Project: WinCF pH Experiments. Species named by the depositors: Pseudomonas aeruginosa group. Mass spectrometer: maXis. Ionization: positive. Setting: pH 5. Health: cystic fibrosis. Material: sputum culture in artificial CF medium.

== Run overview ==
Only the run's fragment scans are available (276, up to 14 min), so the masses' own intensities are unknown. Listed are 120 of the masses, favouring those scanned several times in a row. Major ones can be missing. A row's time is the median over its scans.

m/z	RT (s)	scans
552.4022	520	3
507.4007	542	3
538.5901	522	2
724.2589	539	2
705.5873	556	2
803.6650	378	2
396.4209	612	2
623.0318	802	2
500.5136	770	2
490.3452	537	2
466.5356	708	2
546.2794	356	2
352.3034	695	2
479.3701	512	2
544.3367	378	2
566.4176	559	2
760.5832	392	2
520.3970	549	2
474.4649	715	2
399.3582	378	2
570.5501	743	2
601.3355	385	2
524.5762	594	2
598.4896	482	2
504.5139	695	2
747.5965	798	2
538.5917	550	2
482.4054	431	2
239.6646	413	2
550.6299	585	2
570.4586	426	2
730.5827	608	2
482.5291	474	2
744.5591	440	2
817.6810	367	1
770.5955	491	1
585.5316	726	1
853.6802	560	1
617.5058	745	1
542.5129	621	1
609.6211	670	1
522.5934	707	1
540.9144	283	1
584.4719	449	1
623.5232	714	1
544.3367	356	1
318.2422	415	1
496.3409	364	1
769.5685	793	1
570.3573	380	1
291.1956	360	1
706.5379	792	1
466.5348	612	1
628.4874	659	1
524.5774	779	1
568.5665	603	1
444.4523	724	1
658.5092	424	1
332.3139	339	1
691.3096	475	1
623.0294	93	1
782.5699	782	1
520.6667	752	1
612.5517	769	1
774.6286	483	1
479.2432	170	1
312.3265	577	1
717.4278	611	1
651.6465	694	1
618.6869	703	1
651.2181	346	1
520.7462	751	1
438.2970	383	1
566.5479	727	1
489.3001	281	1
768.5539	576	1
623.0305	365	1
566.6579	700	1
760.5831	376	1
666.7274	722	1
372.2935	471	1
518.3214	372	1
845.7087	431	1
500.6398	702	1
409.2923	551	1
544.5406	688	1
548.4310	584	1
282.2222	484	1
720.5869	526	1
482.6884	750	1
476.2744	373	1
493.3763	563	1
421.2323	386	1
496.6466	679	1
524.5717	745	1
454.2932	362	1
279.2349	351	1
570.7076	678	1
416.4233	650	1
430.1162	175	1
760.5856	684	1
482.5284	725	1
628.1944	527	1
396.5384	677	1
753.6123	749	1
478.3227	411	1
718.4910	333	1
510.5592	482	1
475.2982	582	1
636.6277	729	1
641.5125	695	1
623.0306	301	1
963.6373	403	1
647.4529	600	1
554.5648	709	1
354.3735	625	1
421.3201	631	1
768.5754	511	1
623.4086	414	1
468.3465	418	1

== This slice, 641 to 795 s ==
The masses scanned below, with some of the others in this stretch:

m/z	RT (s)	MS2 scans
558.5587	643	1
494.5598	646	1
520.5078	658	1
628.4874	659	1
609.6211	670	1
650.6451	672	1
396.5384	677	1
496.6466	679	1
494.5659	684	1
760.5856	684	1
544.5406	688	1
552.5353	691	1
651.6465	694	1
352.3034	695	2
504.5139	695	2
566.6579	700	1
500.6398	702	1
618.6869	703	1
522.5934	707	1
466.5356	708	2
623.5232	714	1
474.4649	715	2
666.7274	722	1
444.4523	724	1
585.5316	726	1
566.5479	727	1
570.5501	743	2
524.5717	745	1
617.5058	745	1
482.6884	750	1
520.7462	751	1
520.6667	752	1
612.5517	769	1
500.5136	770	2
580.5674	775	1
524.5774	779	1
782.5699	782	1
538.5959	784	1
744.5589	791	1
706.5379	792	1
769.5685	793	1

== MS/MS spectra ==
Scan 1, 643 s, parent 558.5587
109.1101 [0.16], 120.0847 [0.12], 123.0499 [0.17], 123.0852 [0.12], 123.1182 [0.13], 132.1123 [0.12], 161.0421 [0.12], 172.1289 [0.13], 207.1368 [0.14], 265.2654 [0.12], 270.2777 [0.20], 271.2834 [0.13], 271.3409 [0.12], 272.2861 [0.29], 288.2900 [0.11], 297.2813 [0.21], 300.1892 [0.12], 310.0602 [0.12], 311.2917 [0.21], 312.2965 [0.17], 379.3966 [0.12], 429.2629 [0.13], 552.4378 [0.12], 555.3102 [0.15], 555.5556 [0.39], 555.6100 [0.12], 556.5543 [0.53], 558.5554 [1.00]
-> Tentative composition C36H73NNaO+. This ion alone may not settle the call. Much of the strong signal is not assigned to this ion.

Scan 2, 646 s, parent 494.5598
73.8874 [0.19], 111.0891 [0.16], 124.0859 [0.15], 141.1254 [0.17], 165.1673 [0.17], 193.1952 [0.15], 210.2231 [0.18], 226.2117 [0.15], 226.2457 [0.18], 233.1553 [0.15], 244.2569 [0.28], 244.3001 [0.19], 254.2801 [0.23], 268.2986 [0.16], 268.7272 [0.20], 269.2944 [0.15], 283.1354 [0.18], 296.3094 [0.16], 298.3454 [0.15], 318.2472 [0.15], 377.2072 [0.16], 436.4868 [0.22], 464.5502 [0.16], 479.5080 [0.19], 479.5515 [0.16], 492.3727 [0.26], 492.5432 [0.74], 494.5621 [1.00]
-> Mass differences fit CH2O to 464.5502. Formula: undetermined. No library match.

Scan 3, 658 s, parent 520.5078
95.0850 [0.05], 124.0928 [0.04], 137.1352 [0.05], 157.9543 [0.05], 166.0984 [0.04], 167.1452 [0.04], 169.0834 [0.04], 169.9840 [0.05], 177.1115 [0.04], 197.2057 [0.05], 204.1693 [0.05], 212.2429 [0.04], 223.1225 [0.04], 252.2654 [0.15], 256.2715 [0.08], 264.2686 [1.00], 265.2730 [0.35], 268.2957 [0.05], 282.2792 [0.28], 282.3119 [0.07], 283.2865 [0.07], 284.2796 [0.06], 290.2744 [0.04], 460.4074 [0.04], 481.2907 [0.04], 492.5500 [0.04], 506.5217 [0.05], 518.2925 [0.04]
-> ceramide; Cer 18:1;O2/16:0; C34H67NO3; [M+H-H2O]+.
Assigned peaks: 95.0850 C7H11+; 264.2686 C18H34N+; 282.2792 C18H36NO+

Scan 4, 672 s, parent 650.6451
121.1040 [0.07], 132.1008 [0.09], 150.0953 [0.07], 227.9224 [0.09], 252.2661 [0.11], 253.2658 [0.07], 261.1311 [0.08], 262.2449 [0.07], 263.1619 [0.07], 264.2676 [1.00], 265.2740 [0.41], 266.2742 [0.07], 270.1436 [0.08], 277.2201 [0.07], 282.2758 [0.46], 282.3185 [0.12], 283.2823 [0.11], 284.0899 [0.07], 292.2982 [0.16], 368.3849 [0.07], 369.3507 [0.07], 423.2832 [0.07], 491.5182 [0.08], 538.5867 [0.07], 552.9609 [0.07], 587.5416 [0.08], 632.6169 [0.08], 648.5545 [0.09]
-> Tentative composition C42H84NO3+. This scan alone may not settle the call.

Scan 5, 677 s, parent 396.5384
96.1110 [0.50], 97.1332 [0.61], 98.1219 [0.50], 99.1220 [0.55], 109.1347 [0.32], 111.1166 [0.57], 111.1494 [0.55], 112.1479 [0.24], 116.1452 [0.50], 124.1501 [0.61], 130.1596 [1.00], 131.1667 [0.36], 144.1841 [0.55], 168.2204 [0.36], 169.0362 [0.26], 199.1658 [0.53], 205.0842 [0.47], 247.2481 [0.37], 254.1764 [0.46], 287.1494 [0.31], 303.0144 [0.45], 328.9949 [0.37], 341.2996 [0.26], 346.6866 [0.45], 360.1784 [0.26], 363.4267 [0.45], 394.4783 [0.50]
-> Small ions: 130.1596 C8H20N+, 111.1166 C8H15+. Formula: undetermined. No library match.

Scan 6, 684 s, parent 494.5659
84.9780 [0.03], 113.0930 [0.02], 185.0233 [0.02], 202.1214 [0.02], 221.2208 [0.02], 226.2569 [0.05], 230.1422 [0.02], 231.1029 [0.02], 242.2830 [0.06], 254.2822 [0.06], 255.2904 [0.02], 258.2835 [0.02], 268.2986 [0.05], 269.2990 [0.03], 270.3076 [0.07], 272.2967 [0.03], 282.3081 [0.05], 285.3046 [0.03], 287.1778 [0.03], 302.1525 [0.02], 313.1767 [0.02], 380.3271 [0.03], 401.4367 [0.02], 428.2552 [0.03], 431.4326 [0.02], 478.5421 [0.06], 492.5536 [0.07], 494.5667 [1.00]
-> Tentative composition C34H72N+.

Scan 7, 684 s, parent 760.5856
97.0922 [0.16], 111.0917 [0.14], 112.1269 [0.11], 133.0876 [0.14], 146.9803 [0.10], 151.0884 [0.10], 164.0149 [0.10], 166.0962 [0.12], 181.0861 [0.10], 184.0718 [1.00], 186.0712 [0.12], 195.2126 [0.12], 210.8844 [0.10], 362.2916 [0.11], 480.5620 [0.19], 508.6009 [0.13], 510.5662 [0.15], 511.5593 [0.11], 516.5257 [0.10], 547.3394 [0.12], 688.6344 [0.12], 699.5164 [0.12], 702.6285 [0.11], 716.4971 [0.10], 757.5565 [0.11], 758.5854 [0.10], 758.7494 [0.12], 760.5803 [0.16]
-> Likely the lipid PC 34:1 (C42H82NO8P, [M+H]+).

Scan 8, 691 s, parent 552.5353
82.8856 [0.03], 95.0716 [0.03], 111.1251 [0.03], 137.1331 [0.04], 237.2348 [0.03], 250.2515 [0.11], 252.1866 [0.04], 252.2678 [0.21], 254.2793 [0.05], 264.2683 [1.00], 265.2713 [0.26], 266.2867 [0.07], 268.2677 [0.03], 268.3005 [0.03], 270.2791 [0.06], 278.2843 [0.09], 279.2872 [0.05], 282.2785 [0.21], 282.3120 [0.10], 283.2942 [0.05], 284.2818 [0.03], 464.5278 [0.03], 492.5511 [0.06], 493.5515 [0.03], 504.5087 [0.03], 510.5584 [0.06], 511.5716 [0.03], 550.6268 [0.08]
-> ceramide; Cer 18:1;O2/17:0; C35H69NO3; [M+H]+.
Assigned peaks: 250.2515 C17H32N+; 252.2678 C17H34N+; 264.2683 C18H34N+; 270.2791 C17H36NO+; 278.2843 C19H36N+; 282.2785 C18H36NO+

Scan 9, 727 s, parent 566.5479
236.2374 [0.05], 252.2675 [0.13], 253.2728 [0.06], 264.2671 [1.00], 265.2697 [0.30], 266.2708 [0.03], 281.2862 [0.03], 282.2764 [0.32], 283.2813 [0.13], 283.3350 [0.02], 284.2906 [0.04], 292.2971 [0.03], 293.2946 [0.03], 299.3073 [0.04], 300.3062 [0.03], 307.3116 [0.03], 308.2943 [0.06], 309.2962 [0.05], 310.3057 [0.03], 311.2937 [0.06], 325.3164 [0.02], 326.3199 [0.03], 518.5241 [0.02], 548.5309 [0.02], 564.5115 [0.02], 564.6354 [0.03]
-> ceramide; Cer 18:1;O2/18:0; C36H71NO3; [M+H]+.
Assigned peaks: 236.2374 C16H30N+; 252.2675 C17H34N+; 264.2671 C18H34N+; 308.2943 C20H38NO+; 311.2937 C20H39O2+

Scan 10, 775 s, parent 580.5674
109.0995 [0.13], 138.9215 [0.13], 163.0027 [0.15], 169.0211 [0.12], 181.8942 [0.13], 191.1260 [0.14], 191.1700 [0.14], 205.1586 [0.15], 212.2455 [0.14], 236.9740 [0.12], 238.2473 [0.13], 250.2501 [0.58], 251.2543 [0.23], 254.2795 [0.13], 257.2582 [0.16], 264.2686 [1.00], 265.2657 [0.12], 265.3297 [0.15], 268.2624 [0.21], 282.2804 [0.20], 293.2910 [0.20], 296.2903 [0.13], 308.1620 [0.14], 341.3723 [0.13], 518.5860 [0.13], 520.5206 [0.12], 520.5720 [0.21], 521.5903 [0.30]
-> Fragments are those of a ceramide. Mass fits Cer 18:1;O2/19:0, C37H73NO3, as [M+H]+.
Assigned peaks: 205.1586 C14H21O+; 264.2686 C18H34N+; 268.2624 C17H34NO+; 282.2804 C18H36NO+

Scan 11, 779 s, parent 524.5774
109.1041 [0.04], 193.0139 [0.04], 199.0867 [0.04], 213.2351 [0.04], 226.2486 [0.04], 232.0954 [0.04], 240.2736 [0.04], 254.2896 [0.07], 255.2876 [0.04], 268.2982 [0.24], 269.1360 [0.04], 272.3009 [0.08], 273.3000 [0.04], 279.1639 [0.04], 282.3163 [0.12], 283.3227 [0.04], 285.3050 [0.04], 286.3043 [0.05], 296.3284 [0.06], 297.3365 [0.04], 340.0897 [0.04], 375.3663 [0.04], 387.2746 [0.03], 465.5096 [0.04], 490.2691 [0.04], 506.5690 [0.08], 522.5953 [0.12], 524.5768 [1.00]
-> Tentative composition C35H74NO+.

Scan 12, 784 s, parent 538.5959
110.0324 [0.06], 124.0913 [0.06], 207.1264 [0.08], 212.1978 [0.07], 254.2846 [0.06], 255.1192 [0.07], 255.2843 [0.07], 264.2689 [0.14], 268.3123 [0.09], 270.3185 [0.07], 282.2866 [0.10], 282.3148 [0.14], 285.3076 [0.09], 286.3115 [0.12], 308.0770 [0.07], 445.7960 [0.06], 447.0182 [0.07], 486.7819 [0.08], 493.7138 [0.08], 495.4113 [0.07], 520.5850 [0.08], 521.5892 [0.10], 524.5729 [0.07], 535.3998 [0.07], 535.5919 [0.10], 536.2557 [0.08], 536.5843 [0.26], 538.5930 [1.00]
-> Tentative composition C36H76NO+. This scan alone may not settle the call.

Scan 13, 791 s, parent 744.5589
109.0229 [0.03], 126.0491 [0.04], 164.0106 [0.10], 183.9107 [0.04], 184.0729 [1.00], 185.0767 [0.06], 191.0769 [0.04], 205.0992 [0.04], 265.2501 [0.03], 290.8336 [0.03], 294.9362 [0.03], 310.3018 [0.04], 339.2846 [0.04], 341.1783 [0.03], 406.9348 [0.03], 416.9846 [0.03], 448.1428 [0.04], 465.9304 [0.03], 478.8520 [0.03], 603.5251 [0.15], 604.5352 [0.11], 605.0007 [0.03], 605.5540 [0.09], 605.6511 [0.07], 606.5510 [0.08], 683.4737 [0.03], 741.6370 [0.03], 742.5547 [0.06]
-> Tentative composition C41H79NO8P+.
Assigned peaks: 164.0106 C4H7NO4P+; 184.0729 C5H15NO4P+

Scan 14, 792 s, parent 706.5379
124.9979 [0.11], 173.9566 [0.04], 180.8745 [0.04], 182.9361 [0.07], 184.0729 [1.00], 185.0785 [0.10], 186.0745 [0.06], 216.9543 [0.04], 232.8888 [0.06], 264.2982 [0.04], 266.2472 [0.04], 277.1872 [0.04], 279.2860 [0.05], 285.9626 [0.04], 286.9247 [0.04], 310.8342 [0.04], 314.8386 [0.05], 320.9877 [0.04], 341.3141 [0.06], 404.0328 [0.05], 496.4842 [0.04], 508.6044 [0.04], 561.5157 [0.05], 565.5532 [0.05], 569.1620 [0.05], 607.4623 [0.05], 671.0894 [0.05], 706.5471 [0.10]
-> PC 30:0, C38H76NO8P, [M+H]+; phosphatidylcholine by its class-specific fragments.
Assigned peaks: 184.0729 C5H15NO4P+; 565.5532 C37H73O3+

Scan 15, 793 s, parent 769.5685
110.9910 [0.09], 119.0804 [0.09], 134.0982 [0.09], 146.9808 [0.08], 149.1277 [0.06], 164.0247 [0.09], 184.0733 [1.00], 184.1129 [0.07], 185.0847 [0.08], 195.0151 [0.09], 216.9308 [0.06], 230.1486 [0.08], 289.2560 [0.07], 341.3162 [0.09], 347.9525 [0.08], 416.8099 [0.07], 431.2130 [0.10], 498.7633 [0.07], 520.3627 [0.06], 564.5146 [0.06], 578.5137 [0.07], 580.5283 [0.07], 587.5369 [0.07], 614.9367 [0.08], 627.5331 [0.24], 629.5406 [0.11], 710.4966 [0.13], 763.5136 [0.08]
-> Mass differences fit C3H9N to 710.4966. Small ions: 149.1277 C6H17N2O2+, 119.0804 C4H11N2O2+. Formula: undetermined. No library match.

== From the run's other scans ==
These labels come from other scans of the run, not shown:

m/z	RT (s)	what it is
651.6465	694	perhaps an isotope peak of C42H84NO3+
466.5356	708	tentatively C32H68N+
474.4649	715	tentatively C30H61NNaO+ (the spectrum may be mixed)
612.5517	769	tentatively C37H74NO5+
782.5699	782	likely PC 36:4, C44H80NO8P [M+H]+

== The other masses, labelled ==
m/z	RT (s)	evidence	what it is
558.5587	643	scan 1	tentatively C36H73NNaO+ (the spectrum may be mixed)
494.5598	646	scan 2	unknown
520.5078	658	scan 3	Cer 18:1;O2/16:0, C34H67NO3 [M+H-H2O]+
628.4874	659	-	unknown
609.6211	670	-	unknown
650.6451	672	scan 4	tentatively C42H84NO3+
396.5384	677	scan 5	unknown
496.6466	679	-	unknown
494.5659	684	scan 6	tentatively C34H72N+
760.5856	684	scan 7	likely PC 34:1, C42H82NO8P [M+H]+
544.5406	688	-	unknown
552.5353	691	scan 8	Cer 18:1;O2/17:0, C35H69NO3 [M+H]+
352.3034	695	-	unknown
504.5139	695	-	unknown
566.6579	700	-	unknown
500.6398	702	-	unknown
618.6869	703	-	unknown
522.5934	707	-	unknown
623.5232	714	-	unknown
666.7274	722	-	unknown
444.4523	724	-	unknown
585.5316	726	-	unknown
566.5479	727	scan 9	Cer 18:1;O2/18:0, C36H71NO3 [M+H]+
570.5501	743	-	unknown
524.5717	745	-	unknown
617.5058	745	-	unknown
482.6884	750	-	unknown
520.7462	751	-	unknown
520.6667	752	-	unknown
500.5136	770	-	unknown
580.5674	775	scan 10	Cer 18:1;O2/19:0, C37H73NO3 [M+H]+
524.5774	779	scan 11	tentatively C35H74NO+
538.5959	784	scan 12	tentatively C36H76NO+
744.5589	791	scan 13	tentatively C41H79NO8P+
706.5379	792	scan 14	PC 30:0, C38H76NO8P [M+H]+
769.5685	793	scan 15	unknown